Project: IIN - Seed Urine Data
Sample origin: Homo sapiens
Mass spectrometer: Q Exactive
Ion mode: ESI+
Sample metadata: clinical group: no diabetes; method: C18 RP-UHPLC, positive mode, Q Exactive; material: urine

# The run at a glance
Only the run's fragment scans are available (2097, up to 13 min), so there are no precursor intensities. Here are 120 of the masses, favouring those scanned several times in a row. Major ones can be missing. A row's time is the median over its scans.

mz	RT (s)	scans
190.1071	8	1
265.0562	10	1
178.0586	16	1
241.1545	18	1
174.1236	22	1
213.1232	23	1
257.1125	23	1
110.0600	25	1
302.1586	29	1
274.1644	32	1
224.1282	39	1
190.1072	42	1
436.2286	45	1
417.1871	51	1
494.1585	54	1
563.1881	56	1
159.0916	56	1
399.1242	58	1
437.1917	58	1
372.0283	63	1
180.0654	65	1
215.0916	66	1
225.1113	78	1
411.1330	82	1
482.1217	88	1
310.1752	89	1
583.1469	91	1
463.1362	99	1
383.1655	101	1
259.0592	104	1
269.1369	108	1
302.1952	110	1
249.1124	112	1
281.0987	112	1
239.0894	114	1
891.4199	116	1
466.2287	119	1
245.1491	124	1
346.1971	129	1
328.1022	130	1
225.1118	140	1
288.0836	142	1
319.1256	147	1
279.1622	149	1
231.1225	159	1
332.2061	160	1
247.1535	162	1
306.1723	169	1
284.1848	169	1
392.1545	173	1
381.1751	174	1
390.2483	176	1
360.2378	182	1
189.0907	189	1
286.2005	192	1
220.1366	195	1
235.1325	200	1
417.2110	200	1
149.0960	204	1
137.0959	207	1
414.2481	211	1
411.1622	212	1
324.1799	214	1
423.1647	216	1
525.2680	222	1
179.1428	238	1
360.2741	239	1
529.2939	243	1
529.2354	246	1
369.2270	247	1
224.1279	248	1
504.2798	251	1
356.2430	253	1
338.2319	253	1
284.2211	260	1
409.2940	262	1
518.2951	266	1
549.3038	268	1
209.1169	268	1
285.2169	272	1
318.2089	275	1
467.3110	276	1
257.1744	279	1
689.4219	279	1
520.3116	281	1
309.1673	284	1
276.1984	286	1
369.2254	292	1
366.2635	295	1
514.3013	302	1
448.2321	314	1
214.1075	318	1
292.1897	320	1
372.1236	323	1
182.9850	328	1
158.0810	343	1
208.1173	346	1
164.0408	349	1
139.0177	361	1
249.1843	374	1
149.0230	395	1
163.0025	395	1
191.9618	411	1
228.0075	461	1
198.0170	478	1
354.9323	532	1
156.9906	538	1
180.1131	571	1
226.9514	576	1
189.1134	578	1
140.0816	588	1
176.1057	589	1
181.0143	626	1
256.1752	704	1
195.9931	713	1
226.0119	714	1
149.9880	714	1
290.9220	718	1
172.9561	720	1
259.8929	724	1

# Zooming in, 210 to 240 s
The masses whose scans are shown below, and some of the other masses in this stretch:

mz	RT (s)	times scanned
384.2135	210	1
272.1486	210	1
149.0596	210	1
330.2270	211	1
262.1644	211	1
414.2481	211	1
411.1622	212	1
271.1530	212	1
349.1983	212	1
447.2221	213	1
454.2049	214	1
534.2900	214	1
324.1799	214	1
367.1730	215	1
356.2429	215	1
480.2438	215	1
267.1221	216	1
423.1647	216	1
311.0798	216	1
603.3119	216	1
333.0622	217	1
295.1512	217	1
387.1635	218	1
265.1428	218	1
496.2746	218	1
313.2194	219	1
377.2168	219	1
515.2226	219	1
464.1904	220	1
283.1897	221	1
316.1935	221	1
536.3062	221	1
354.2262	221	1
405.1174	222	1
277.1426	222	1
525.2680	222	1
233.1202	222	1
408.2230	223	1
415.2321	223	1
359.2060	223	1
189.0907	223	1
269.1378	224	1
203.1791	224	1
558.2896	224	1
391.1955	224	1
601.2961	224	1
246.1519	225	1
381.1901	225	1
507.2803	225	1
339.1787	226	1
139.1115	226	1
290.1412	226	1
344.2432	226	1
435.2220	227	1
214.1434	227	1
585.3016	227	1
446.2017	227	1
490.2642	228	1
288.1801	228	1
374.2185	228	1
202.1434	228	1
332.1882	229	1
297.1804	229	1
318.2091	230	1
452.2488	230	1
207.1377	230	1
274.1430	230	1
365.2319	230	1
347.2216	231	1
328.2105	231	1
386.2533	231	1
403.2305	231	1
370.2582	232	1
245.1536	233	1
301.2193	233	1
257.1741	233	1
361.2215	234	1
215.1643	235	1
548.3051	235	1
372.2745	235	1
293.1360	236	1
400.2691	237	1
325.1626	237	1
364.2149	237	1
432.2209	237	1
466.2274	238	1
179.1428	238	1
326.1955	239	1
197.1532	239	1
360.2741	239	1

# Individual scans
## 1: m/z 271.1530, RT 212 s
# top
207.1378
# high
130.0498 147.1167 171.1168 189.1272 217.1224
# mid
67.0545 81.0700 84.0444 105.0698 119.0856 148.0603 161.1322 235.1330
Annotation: Ion formula C14H23O5+; adduct and structure open. Another ion of the same compound would help confirm this.
Peaks: m/z 67.0545 C5H7+ | m/z 81.0700 C6H9+ loss of C8H14O5 | m/z 105.0698 C8H9+ loss of C6H14O5 | m/z 119.0856 C9H11+ loss of C5H12O5 | m/z 147.1167 C11H15+ loss of C3H8O5 | m/z 161.1322 C12H17+ loss of C2H6O5 | m/z 171.1168 C13H15+ | m/z 189.1272 C13H17O+ | m/z 207.1378 C13H19O2+ loss of CH2O2 + H2O | m/z 217.1224 C14H17O2+ loss of 3 H2O | m/z 235.1330 C14H19O3+ loss of 2 H2O

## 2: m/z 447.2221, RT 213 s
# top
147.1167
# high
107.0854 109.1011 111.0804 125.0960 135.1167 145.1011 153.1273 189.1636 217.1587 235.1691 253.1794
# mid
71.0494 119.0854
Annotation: Ion formula C21H35O10+; adduct and structure open.
Peaks: m/z 71.0494 C4H7O+ | m/z 107.0854 C8H11+ | m/z 109.1011 C8H13+ | m/z 111.0804 C7H11O+ | m/z 119.0854 C9H11+ | m/z 125.0960 C8H13O+ | m/z 135.1167 C10H15+ | m/z 145.1011 C11H13+ | m/z 147.1167 C11H15+ | m/z 153.1273 C10H17O+ | m/z 189.1636 C14H21+ | m/z 217.1587 C15H21O+ | m/z 235.1691 C15H23O2+ | m/z 253.1794 C15H25O3+ loss of C6H10O7

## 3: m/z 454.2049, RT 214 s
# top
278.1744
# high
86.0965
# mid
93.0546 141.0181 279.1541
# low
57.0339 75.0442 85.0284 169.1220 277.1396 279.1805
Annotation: C22H32NO9+; most likely C22H31NO9 as [M+H]+. No structure assigned.
Peaks: m/z 57.0339 C3H5O+ | m/z 75.0442 C3H7O2+ | m/z 85.0284 C4H5O2+ | m/z 86.0965 C5H12N+ | m/z 93.0546 C3H9O3+ | m/z 141.0181 C6H5O4+ | m/z 169.1220 C10H17O2+ | m/z 278.1744 C16H24NO3+ loss of C6H8O6
Candidates for C22H31NO9 [M+H]+, with the chance of each: O=C(O)C1OC(Oc2cc(CCCCC(=O)N3CCCCC3)ccc2O)C(O)C(O)C1O (in silico) (9%) | O=C(O)C1OC(Oc2ccc(CCCCC(=O)N3CCCCC3)cc2O)C(O)C(O)C1O (in silico) (7%) | none of these (84%)

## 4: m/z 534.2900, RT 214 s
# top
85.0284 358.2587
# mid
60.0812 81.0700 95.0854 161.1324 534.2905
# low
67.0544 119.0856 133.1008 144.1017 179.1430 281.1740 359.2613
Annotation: C25H44NO11+; most likely C25H43NO11 as [M+H]+. No structure assigned.
Peaks: m/z 60.0812 C3H10N+ | m/z 67.0544 C5H7+ | m/z 81.0700 C6H9+ | m/z 85.0284 C4H5O2+ | m/z 95.0854 C7H11+ | m/z 119.0856 C9H11+ | m/z 133.1008 C10H13+ | m/z 144.1017 C7H14NO2+ | m/z 161.1324 C12H17+ | m/z 179.1430 C12H19O+ | m/z 281.1740 C16H25O4+ | m/z 358.2587 C19H36NO5+ loss of C6H8O6 | m/z 534.2905 precursor

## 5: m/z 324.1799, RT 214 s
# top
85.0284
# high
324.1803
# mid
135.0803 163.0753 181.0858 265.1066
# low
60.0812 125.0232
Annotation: Ion formula C17H26NO5+; adduct and structure open. Class: Fatty Acyls.
Peaks: m/z 60.0812 C3H10N+ | m/z 85.0284 C4H5O2+ | m/z 125.0232 C6H5O3+ loss of C11H21NO2 | m/z 135.0803 C9H11O+ loss of C8H15NO4 | m/z 163.0753 C10H11O2+ loss of C7H15NO3 | m/z 181.0858 C10H13O3+ loss of C7H13NO2 | m/z 265.1066 C14H17O5+ loss of C3H9N | m/z 324.1803 precursor

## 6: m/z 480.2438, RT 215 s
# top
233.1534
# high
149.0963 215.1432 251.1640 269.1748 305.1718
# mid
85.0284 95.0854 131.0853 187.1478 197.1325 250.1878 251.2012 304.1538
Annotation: C21H38NO11+; most likely C21H34O11 as [M+NH4]+. No structure assigned.
Peaks: m/z 85.0284 C4H5O2+ | m/z 95.0854 C7H11+ | m/z 131.0853 C10H11+ | m/z 149.0963 C10H13O+ | m/z 187.1478 C14H19+ | m/z 197.1325 C15H17+ | m/z 215.1432 C15H19O+ | m/z 233.1534 C15H21O2+ | m/z 251.1640 C15H23O3+ | m/z 251.2012 C16H27O2+ | m/z 269.1748 C15H25O4+

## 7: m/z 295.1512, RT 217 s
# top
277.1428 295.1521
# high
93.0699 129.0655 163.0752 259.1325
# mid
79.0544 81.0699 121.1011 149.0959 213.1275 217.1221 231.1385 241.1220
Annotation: Small ions: 129.0655 C5H9N2O2+, 121.1011 C9H13+, 93.0699 C7H9+, 81.0699 C6H9+, 79.0544 C6H7+.

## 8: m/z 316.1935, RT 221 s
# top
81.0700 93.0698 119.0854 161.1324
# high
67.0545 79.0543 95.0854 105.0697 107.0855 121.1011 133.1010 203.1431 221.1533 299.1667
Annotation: Ion formula probably C16H30NO3S+.
Peaks: m/z 67.0545 C5H7+ | m/z 79.0543 C6H7+ | m/z 81.0700 C6H9+ | m/z 93.0698 C7H9+ | m/z 95.0854 C7H11+ | m/z 105.0697 C8H9+ | m/z 107.0855 C8H11+ | m/z 119.0854 C9H11+ | m/z 121.1011 C9H13+ loss of C7H17NO3S | m/z 133.1010 C10H13+ | m/z 161.1324 C12H17+ | m/z 203.1431 C14H19O+ | m/z 221.1533 C14H21O2+ | m/z 299.1667 C16H27O3S+ loss of NH3

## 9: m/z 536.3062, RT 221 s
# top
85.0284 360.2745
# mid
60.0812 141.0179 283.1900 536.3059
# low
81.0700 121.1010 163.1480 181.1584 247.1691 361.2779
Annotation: C25H46NO11+; most likely C25H45NO11 as [M+H]+. No structure assigned. Class: Fatty Acyls.
Peaks: m/z 60.0812 C3H10N+ | m/z 81.0700 C6H9+ | m/z 85.0284 C4H5O2+ | m/z 121.1010 C9H13+ | m/z 141.0179 C6H5O4+ | m/z 163.1480 C12H19+ | m/z 181.1584 C12H21O+ | m/z 247.1691 C16H23O2+ | m/z 283.1900 C16H27O4+ | m/z 360.2745 C19H38NO5+ loss of C6H8O6 | m/z 536.3059 precursor

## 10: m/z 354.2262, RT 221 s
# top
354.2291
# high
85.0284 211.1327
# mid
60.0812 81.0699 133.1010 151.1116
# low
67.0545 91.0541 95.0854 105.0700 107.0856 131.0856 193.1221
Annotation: acylcarnitine; CAR 12:3;O; C19H31NO5; [M+H]+. Only the carbons, unsaturation and extra oxygens of the chain are known.
Peaks: m/z 60.0812 C3H10N+ | m/z 67.0545 C5H7+ | m/z 81.0699 C6H9+ | m/z 85.0284 C4H5O2+ | m/z 91.0541 C7H7+ | m/z 95.0854 C7H11+ | m/z 105.0700 C8H9+ | m/z 107.0856 C8H11+ | m/z 131.0856 C10H11+ | m/z 133.1010 C10H13+ | m/z 151.1116 C10H15O+ | m/z 193.1221 C12H17O2+ loss of C7H15NO3 | m/z 211.1327 C12H19O3+ loss of C7H13NO2 | m/z 354.2291 precursor

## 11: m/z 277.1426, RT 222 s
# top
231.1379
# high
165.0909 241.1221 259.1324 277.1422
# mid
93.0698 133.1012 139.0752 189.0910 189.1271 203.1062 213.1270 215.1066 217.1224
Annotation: C16H21O4+; most likely C16H20O4 as [M+H]+. No structure assigned.
Peaks: m/z 93.0698 C7H9+ loss of C9H12O4 | m/z 133.1012 C10H13+ loss of C6H8O4 | m/z 139.0752 C8H11O2+ loss of C8H10O2 | m/z 165.0909 C10H13O2+ loss of C6H8O2 | m/z 189.0910 C12H13O2+ loss of C4H8O2 | m/z 189.1271 C13H17O+ loss of C3H4O3 | m/z 203.1062 C13H15O2+ loss of C3H6O2 | m/z 213.1270 C15H17O+ loss of CH2O2 + H2O | m/z 215.1066 C14H15O2+ loss of C2H6O2 | m/z 217.1224 C14H17O2+ loss of C2H4O2 | m/z 231.1379 C15H19O2+ loss of CH2O2 | m/z 241.1221 C16H17O2+ loss of 2 H2O | m/z 259.1324 C16H19O3+ loss of H2O | m/z 277.1422 precursor
Candidates, with the chance of each: CC1=C(C)C(=O)C(CCC2(C)CCC(=O)O2)=C(C)C1=O as [M+H]+ (21%) | CC(=CCC1=C(C)C(=O)C(C)=C(C)C1=O)CCC(=O)O as [M+H]+ (16%) | Tocopheronic acid, CC1=C(C)C(=O)C(CCC(C)(O)CCC(=O)O)=C(C)C1=O as [M+H-H2O]+ (7%) | none of these (56%)

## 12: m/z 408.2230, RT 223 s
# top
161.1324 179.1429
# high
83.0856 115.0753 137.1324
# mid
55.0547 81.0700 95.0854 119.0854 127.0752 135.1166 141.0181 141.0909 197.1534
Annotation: C18H34NO9+; most likely C18H30O9 as [M+NH4]+. No structure assigned.
Peaks: m/z 55.0547 C4H7+ | m/z 81.0700 C6H9+ | m/z 83.0856 C6H11+ | m/z 95.0854 C7H11+ | m/z 115.0753 C6H11O2+ | m/z 119.0854 C9H11+ | m/z 127.0752 C7H11O2+ | m/z 135.1166 C10H15+ | m/z 137.1324 C10H17+ | m/z 141.0181 C6H5O4+ | m/z 141.0909 C8H13O2+ | m/z 161.1324 C12H17+ | m/z 179.1429 C12H19O+ | m/z 197.1534 C12H21O2+

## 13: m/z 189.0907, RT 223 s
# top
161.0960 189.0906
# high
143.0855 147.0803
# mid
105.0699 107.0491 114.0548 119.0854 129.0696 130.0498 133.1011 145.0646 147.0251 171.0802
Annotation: Ion formula C12H13O2+; adduct and structure open.
Peaks: m/z 105.0699 C8H9+ loss of C4H4O2 | m/z 107.0491 C7H7O+ loss of C5H6O | m/z 119.0854 C9H11+ loss of C3H2O2 | m/z 129.0696 C10H9+ loss of C2H4O2 | m/z 133.1011 C10H13+ loss of C2O2 | m/z 143.0855 C11H11+ loss of CH2O2 | m/z 145.0646 C10H9O+ loss of C2H4O | m/z 147.0803 C10H11O+ loss of C2H2O | m/z 161.0960 C11H13O+ loss of CO | m/z 171.0802 C12H11O+ loss of H2O | m/z 189.0906 precursor

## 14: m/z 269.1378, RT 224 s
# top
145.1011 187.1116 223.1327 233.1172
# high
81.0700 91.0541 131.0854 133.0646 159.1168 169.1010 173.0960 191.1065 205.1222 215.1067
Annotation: Ion formula C14H21O5+; adduct and structure open.
Peaks: m/z 81.0700 C6H9+ loss of C8H12O5 | m/z 91.0541 C7H7+ loss of C7H14O5 | m/z 131.0854 C10H11+ loss of C4H10O5 | m/z 133.0646 C9H9O+ loss of C5H12O4 | m/z 145.1011 C11H13+ loss of C3H8O5 | m/z 159.1168 C12H15+ loss of C2H6O5 | m/z 169.1010 C13H13+ | m/z 173.0960 C12H13O+ | m/z 187.1116 C13H15O+ | m/z 191.1065 C12H15O2+ loss of C2H6O3 | m/z 205.1222 C13H17O2+ loss of CH2O2 + H2O | m/z 215.1067 C14H15O2+ loss of 3 H2O | m/z 223.1327 C13H19O3+ loss of CH2O2 | m/z 233.1172 C14H17O3+ loss of 2 H2O

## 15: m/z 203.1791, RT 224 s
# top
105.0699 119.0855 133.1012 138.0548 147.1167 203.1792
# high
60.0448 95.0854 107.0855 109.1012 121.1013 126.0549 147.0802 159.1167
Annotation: Precursor loses C4H8 to 147.1167. Small ions: 159.1167 C12H15+, 147.1167 C11H15+, 133.1012 C10H13+, 121.1013 C9H13+, 119.0855 C9H11+, 109.1012 C8H13+, 107.0855 C8H11+, 105.0699 C8H9+, 95.0854 C7H11+.

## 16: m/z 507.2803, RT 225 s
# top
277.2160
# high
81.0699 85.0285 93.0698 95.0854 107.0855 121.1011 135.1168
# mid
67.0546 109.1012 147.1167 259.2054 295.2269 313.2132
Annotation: C24H43O11+; most likely C24H42O11 as [M+H]+. No structure assigned.
Peaks: m/z 67.0546 C5H7+ | m/z 81.0699 C6H9+ | m/z 85.0285 C4H5O2+ | m/z 93.0698 C7H9+ | m/z 95.0854 C7H11+ | m/z 107.0855 C8H11+ | m/z 109.1012 C8H13+ | m/z 121.1011 C9H13+ | m/z 135.1168 C10H15+ | m/z 147.1167 C11H15+ | m/z 259.2054 C18H27O+ | m/z 277.2160 C18H29O2+ | m/z 295.2269 C18H31O3+

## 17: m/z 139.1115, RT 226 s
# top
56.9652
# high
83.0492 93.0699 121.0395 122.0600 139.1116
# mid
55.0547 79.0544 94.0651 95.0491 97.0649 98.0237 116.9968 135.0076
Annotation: Ion formula probably C9H15O+. May be an in-source fragment. Some main peaks are unassigned, so the spectrum may be mixed.

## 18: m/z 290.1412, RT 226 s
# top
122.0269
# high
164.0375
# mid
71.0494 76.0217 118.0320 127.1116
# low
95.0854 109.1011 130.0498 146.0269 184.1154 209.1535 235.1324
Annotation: C13H24NO4S+; most likely C13H23NO4S as [M+H]+. No structure assigned. Class: Carboxylic acids and derivatives.
Peaks: m/z 71.0494 C4H7O+ | m/z 76.0217 C2H6NS+ | m/z 95.0854 C7H11+ loss of C6H13NO4S | m/z 109.1011 C8H13+ loss of C5H11NO4S | m/z 118.0320 C4H8NOS+ loss of C9H16O3 | m/z 122.0269 C3H8NO2S+ loss of C10H16O2 | m/z 127.1116 C8H15O+ loss of C5H9NO3S | m/z 130.0498 C5H8NO3+ loss of C8H16OS | m/z 146.0269 C5H8NO2S+ loss of C8H16O2 | m/z 164.0375 C5H10NO3S+ loss of C8H14O | m/z 184.1154 C10H18NS+ loss of C3H6O4 | m/z 209.1535 C13H21O2+ loss of H3NO2S

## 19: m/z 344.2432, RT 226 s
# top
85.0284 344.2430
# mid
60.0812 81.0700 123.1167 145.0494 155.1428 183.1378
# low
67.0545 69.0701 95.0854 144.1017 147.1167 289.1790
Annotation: [M+H]+ of CAR 11:1;O, C18H33NO5 (rule-based lipid annotation).
Peaks: m/z 60.0812 C3H10N+ | m/z 67.0545 C5H7+ | m/z 69.0701 C5H9+ | m/z 81.0700 C6H9+ | m/z 85.0284 C4H5O2+ | m/z 95.0854 C7H11+ | m/z 123.1167 C9H15+ | m/z 144.1017 C7H14NO2+ | m/z 145.0494 C6H9O4+ loss of C12H25NO | m/z 147.1167 C11H15+ | m/z 155.1428 C10H19O+ loss of C8H15NO4 | m/z 183.1378 C11H19O2+ loss of C7H15NO3 | m/z 344.2430 precursor

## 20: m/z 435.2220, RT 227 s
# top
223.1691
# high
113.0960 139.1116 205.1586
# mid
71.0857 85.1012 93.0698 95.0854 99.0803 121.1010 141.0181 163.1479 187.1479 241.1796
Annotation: C20H35O10+; most likely C20H34O10 as [M+H]+. No structure assigned. Class: Fatty Acyls.
Peaks: m/z 71.0857 C5H11+ | m/z 85.1012 C6H13+ | m/z 93.0698 C7H9+ | m/z 95.0854 C7H11+ | m/z 99.0803 C6H11O+ | m/z 113.0960 C7H13O+ | m/z 121.1010 C9H13+ | m/z 139.1116 C9H15O+ | m/z 141.0181 C6H5O4+ | m/z 163.1479 C12H19+ | m/z 187.1479 C14H19+ | m/z 205.1586 C14H21O+ | m/z 223.1691 C14H23O2+ | m/z 241.1796 C14H25O3+ loss of C6H10O7

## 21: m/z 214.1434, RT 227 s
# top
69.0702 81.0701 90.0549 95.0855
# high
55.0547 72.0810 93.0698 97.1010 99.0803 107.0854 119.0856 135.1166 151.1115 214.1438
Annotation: C11H20NO3+; most likely C11H19NO3 as [M+H]+. No structure assigned. Class: Carboxylic acids and derivatives.
Peaks: m/z 55.0547 C4H7+ loss of C7H13NO3 | m/z 69.0702 C5H9+ loss of C6H11NO3 | m/z 72.0810 C4H10N+ loss of C7H10O3 | m/z 81.0701 C6H9+ loss of C5H11NO3 | m/z 90.0549 C3H8NO2+ loss of C8H12O | m/z 93.0698 C7H9+ loss of C4H11NO3 | m/z 95.0855 C7H11+ loss of C4H9NO3 | m/z 97.1010 C7H13+ loss of C4H7NO3 | m/z 99.0803 C6H11O+ loss of C5H9NO2 | m/z 107.0854 C8H11+ loss of C3H9NO3 | m/z 119.0856 C9H11+ | m/z 135.1166 C10H15+ loss of CH5NO3 | m/z 151.1115 C10H15O+ loss of CH5NO2 | m/z 214.1438 precursor

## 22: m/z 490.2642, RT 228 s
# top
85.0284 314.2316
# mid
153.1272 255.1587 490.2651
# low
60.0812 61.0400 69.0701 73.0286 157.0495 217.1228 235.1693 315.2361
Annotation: Ion formula C23H40NO10+; adduct and structure open. Class: Fatty Acyls.
Peaks: m/z 60.0812 C3H10N+ | m/z 69.0701 C5H9+ | m/z 73.0286 C3H5O2+ | m/z 85.0284 C4H5O2+ | m/z 153.1272 C10H17O+ | m/z 157.0495 C7H9O4+ | m/z 217.1228 C14H17O2+ | m/z 235.1693 C15H23O2+ | m/z 255.1587 C14H23O4+ | m/z 314.2316 C17H32NO4+ loss of C6H8O6 | m/z 490.2651 precursor

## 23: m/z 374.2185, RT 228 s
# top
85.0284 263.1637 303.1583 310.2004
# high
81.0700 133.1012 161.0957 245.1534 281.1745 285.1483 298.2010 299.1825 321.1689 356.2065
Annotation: Ion formula probably C18H32NO7+. This scan alone may not settle the call.
Peaks: m/z 81.0700 C6H9+ | m/z 85.0284 C4H5O2+ | m/z 133.1012 C10H13+ | m/z 161.0957 C11H13O+ | m/z 245.1534 C16H21O2+ | m/z 263.1637 C16H23O3+ | m/z 281.1745 C16H25O4+ loss of C2H7NO3 | m/z 285.1483 C18H21O3+ | m/z 298.2010 C16H28NO4+ loss of C2H4O3 | m/z 303.1583 C18H23O4+ | m/z 310.2004 C17H28NO4+ loss of CH2O2 + H2O | m/z 321.1689 C18H25O5+ loss of 2 H2O + NH3 | m/z 356.2065 C18H30NO6+ loss of H2O

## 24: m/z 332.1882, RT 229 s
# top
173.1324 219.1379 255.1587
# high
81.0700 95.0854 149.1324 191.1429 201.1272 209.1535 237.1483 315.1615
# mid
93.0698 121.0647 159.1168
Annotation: Ion formula C16H30NO4S+; adduct and structure open.
Peaks: m/z 81.0700 C6H9+ | m/z 93.0698 C7H9+ | m/z 95.0854 C7H11+ | m/z 121.0647 C8H9O+ | m/z 149.1324 C11H17+ loss of C5H13NO4S | m/z 159.1168 C12H15+ | m/z 173.1324 C13H17+ | m/z 191.1429 C13H19O+ | m/z 201.1272 C14H17O+ | m/z 209.1535 C13H21O2+ loss of C3H9NO2S | m/z 219.1379 C14H19O2+ | m/z 237.1483 C14H21O3+ | m/z 255.1587 C14H23O4+ loss of C2H7NS | m/z 315.1615 C16H27O4S+ loss of NH3

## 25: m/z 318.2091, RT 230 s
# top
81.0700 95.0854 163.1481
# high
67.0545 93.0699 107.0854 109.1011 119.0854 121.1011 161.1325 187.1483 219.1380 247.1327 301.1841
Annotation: Ion formula C16H32NO3S+; adduct and structure open.
Peaks: m/z 67.0545 C5H7+ | m/z 81.0700 C6H9+ | m/z 93.0699 C7H9+ | m/z 95.0854 C7H11+ | m/z 107.0854 C8H11+ | m/z 109.1011 C8H13+ | m/z 119.0854 C9H11+ | m/z 121.1011 C9H13+ | m/z 161.1325 C12H17+ | m/z 163.1481 C12H19+ | m/z 187.1483 C14H19+ | m/z 301.1841 C16H29O3S+ loss of NH3

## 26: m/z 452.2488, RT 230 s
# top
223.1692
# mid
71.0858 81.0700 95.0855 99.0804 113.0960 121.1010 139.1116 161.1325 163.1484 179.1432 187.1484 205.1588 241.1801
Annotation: Comes out with scan 20, and the two masses fit one molecule, C20H34O10, as [M+H]+ there and [M+NH4]+ here. That would make the ion C20H38NO10+.
Peaks: m/z 71.0858 C5H11+ | m/z 81.0700 C6H9+ | m/z 95.0855 C7H11+ | m/z 99.0804 C6H11O+ | m/z 113.0960 C7H13O+ | m/z 121.1010 C9H13+ | m/z 139.1116 C9H15O+ | m/z 161.1325 C12H17+ | m/z 163.1484 C12H19+ | m/z 179.1432 C12H19O+ | m/z 187.1484 C14H19+ | m/z 205.1588 C14H21O+ | m/z 223.1692 C14H23O2+ | m/z 241.1801 C14H25O3+

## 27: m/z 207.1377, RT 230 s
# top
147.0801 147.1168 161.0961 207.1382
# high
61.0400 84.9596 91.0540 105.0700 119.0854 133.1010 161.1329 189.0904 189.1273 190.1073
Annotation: Ion formula C13H19O2+; adduct and structure open.
Peaks: m/z 91.0540 C7H7+ loss of C6H12O2 | m/z 105.0700 C8H9+ loss of C5H10O2 | m/z 119.0854 C9H11+ loss of C4H8O2 | m/z 133.1010 C10H13+ loss of C3H6O2 | m/z 147.0801 C10H11O+ loss of C3H8O | m/z 147.1168 C11H15+ loss of C2H4O2 | m/z 161.0961 C11H13O+ loss of C2H6O | m/z 161.1329 C12H17+ loss of CH2O2 | m/z 189.1273 C13H17O+ loss of H2O | m/z 207.1382 precursor

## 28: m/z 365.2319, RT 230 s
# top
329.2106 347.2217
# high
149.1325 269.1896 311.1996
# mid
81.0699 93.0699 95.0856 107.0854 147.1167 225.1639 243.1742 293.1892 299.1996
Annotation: Ion formula C21H33O5+; adduct and structure open. Class: Steroids and steroid derivatives.
Peaks: m/z 81.0699 C6H9+ | m/z 93.0699 C7H9+ | m/z 95.0856 C7H11+ | m/z 107.0854 C8H11+ | m/z 147.1167 C11H15+ | m/z 149.1325 C11H17+ | m/z 243.1742 C17H23O+ loss of C4H10O4 | m/z 269.1896 C19H25O+ | m/z 293.1892 C21H25O+ | m/z 299.1996 C20H27O2+ | m/z 311.1996 C21H27O2+ loss of 3 H2O | m/z 329.2106 C21H29O3+ loss of 2 H2O | m/z 347.2217 C21H31O4+ loss of H2O

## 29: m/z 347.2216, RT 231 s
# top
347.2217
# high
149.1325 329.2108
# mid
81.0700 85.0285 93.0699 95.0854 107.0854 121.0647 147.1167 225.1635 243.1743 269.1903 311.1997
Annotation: Ion formula C21H31O4+; adduct and structure open.
Peaks: m/z 81.0700 C6H9+ | m/z 85.0285 C4H5O2+ | m/z 93.0699 C7H9+ | m/z 95.0854 C7H11+ | m/z 107.0854 C8H11+ | m/z 121.0647 C8H9O+ | m/z 147.1167 C11H15+ | m/z 149.1325 C11H17+ loss of C10H14O4 | m/z 225.1635 C17H21+ loss of C4H10O4 | m/z 243.1743 C17H23O+ loss of C4H8O3 | m/z 269.1903 C19H25O+ loss of C2H6O3 | m/z 311.1997 C21H27O2+ loss of 2 H2O | m/z 329.2108 C21H29O3+ loss of H2O | m/z 347.2217 precursor

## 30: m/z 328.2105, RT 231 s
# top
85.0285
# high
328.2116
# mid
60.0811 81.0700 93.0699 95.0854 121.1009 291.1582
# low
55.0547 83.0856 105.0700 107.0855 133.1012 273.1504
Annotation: Fragments are those of a acylcarnitine. Mass fits CAR 10:2;O, C17H29NO5, as [M+H]+. Only the carbons, unsaturation and extra oxygens of the chain are known.
Peaks: m/z 55.0547 C4H7+ | m/z 60.0811 C3H10N+ | m/z 81.0700 C6H9+ | m/z 83.0856 C6H11+ | m/z 85.0285 C4H5O2+ | m/z 93.0699 C7H9+ | m/z 95.0854 C7H11+ | m/z 105.0700 C8H9+ | m/z 107.0855 C8H11+ | m/z 121.1009 C9H13+ | m/z 133.1012 C10H13+ loss of C7H17NO5 | m/z 328.2116 precursor

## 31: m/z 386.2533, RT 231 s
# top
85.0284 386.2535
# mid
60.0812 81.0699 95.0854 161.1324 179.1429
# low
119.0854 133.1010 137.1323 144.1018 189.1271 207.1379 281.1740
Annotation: Level 3: CAR 13:2;O2 | C20H35NO6 | [M+H]+.
Peaks: m/z 60.0812 C3H10N+ | m/z 81.0699 C6H9+ | m/z 85.0284 C4H5O2+ | m/z 95.0854 C7H11+ | m/z 119.0854 C9H11+ | m/z 133.1010 C10H13+ | m/z 137.1323 C10H17+ | m/z 144.1018 C7H14NO2+ | m/z 161.1324 C12H17+ | m/z 179.1429 C12H19O+ | m/z 189.1271 C13H17O+ | m/z 207.1379 C13H19O2+ loss of C7H17NO4 | m/z 281.1740 C16H25O4+ loss of C4H11NO2 | m/z 386.2535 precursor

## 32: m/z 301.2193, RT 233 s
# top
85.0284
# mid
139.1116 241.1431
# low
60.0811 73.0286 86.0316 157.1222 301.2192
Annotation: Ranked ion formulas (unconfirmed): C17H33O2S+, score 0.14. Small ions: 139.1116 C9H15O+, 85.0284 C4H5O2+, 60.0811 C3H10N+. Possible markers: 85.0284 (the acylcarnitine marker).

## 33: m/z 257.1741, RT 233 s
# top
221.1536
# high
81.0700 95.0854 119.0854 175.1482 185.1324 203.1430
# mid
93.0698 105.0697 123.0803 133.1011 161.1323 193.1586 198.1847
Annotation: C14H25O4+; most likely C14H24O4 as [M+H]+. No structure assigned. Class: Fatty Acyls.
Peaks: m/z 81.0700 C6H9+ loss of C8H16O4 | m/z 93.0698 C7H9+ loss of C7H16O4 | m/z 95.0854 C7H11+ loss of C7H14O4 | m/z 105.0697 C8H9+ | m/z 119.0854 C9H11+ | m/z 123.0803 C8H11O+ loss of C6H14O3 | m/z 133.1011 C10H13+ | m/z 161.1323 C12H17+ | m/z 175.1482 C13H19+ | m/z 185.1324 C14H17+ | m/z 193.1586 C13H21O+ loss of CH2O2 + H2O | m/z 203.1430 C14H19O+ loss of 3 H2O | m/z 221.1536 C14H21O2+ loss of 2 H2O

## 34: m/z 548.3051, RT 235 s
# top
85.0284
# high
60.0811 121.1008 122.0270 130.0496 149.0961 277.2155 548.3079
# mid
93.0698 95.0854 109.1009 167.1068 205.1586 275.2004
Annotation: Ion formula C26H46NO11+; adduct and structure open. This scan alone may not settle the call.
Peaks: m/z 85.0284 C4H5O2+ | m/z 93.0698 C7H9+ | m/z 95.0854 C7H11+ | m/z 109.1009 C8H13+ | m/z 121.1008 C9H13+ | m/z 149.0961 C10H13O+ | m/z 167.1068 C10H15O2+ | m/z 205.1586 C14H21O+ | m/z 275.2004 C18H27O2+ | m/z 277.2155 C18H29O2+ | m/z 548.3079 precursor

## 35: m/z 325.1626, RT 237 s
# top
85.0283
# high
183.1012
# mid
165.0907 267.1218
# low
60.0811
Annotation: Ion formula probably C15H26NaO6+. Another ion of the same compound would help confirm this.
Peaks: m/z 85.0283 C4H5O2+ | m/z 165.0907 C10H13O2+ | m/z 183.1012 C10H15O3+ loss of C5H11NaO3

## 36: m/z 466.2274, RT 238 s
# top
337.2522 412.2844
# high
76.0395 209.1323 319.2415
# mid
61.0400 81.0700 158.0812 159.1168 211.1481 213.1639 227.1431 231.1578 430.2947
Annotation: Ion formula C20H36NO11+; adduct and structure open. Another ion of the same compound would help confirm this.
Peaks: m/z 76.0395 C2H6NO2+ | m/z 81.0700 C6H9+ | m/z 158.0812 C7H12NO3+ | m/z 159.1168 C12H15+ | m/z 209.1323 C16H17+ | m/z 211.1481 C16H19+ | m/z 213.1639 C16H21+ | m/z 227.1431 C16H19O+ | m/z 231.1578 C12H23O4+

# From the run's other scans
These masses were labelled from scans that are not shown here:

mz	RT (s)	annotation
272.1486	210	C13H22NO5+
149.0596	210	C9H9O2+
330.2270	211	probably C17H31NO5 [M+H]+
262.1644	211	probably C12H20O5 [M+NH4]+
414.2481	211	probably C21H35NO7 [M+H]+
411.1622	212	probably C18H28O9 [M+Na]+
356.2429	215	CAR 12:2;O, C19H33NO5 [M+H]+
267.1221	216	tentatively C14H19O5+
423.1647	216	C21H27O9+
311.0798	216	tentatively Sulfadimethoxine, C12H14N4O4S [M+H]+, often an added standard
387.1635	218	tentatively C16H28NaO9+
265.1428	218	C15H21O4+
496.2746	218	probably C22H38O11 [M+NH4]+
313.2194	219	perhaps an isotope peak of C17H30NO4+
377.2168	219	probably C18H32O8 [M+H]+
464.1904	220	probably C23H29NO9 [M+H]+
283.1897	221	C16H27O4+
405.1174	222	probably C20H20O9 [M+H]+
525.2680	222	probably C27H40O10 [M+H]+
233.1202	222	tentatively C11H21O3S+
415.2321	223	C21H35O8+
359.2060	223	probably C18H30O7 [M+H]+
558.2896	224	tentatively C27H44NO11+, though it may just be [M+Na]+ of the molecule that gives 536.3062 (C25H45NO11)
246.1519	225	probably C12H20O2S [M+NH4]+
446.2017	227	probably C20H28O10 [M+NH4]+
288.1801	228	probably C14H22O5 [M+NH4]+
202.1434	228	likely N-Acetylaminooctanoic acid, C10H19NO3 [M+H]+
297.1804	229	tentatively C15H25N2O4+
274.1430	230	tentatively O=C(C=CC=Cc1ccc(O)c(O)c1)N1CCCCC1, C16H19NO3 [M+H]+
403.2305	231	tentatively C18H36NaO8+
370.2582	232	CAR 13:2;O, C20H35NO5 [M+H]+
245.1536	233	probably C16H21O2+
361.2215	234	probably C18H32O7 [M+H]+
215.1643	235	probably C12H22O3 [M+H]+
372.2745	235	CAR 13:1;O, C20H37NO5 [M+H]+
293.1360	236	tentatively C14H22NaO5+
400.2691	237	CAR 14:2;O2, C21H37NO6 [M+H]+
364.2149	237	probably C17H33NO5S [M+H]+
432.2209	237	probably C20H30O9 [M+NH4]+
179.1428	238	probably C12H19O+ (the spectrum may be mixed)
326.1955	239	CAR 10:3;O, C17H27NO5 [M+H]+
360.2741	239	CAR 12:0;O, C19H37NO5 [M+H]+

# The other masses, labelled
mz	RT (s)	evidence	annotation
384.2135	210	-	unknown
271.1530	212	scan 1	probably C14H23O5+
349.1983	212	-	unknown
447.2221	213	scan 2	C21H35O10+
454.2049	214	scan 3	probably C22H31NO9 [M+H]+
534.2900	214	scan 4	probably C25H43NO11 [M+H]+
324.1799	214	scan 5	C17H26NO5+
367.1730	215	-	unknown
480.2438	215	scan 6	probably C21H34O11 [M+NH4]+
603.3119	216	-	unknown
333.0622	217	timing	probably [M+Na]+ of the molecule that gives 311.0798 (tentatively Sulfadimethoxine), often an added standard
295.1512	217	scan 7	unknown
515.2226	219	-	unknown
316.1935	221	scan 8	tentatively C16H30NO3S+
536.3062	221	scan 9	probably C25H45NO11 [M+H]+
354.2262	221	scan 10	CAR 12:3;O, C19H31NO5 [M+H]+
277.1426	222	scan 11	probably C16H20O4 [M+H]+
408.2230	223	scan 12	probably C18H30O9 [M+NH4]+
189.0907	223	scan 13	C12H13O2+
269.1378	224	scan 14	C14H21O5+
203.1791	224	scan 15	unknown
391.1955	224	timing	probably [M+H]+ of the molecule that gives 408.2230 (C18H30O9)
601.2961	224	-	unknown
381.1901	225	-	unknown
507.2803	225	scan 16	probably C24H42O11 [M+H]+
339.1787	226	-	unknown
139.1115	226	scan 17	tentatively C9H15O+ (the spectrum may be mixed)
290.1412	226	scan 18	probably C13H23NO4S [M+H]+
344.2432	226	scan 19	CAR 11:1;O, C18H33NO5 [M+H]+
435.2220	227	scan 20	probably C20H34O10 [M+H]+
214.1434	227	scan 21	probably C11H19NO3 [M+H]+
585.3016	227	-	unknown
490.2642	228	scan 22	C23H40NO10+
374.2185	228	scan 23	tentatively C18H32NO7+
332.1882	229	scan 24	C16H30NO4S+
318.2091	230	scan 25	C16H32NO3S+
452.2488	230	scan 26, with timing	probably [M+NH4]+ of the molecule that gives 435.2220 (C20H34O10)
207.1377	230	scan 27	C13H19O2+
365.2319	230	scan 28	C21H33O5+
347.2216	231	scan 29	C21H31O4+
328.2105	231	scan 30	CAR 10:2;O, C17H29NO5 [M+H]+
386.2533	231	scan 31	CAR 13:2;O2, C20H35NO6 [M+H]+
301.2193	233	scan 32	unknown
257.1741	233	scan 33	probably C14H24O4 [M+H]+
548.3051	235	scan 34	probably C26H46NO11+
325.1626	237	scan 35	tentatively C15H26NaO6+
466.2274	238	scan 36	probably C20H36NO11+
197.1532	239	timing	probably [M+H-H2O]+ of the molecule that gives 215.1643 (C12H22O3)

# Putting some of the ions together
- At 216 s, 2 masses probably come from one molecule, tentatively Sulfadimethoxine (C12H14N4O4S), often an added standard: 311.0798 [M+H]+ and 333.0622 [M+Na]+.
- At 223 s, 2 masses probably come from one molecule, C18H30O9: 408.2230 [M+NH4]+ and 391.1955 [M+H]+.
- At 227 s, 2 masses probably come from one molecule, C20H34O10: 435.2220 [M+H]+ and 452.2488 [M+NH4]+.
- At 235 s, 2 masses probably come from one molecule, C12H22O3: 215.1643 [M+H]+ and 197.1532 [M+H-H2O]+.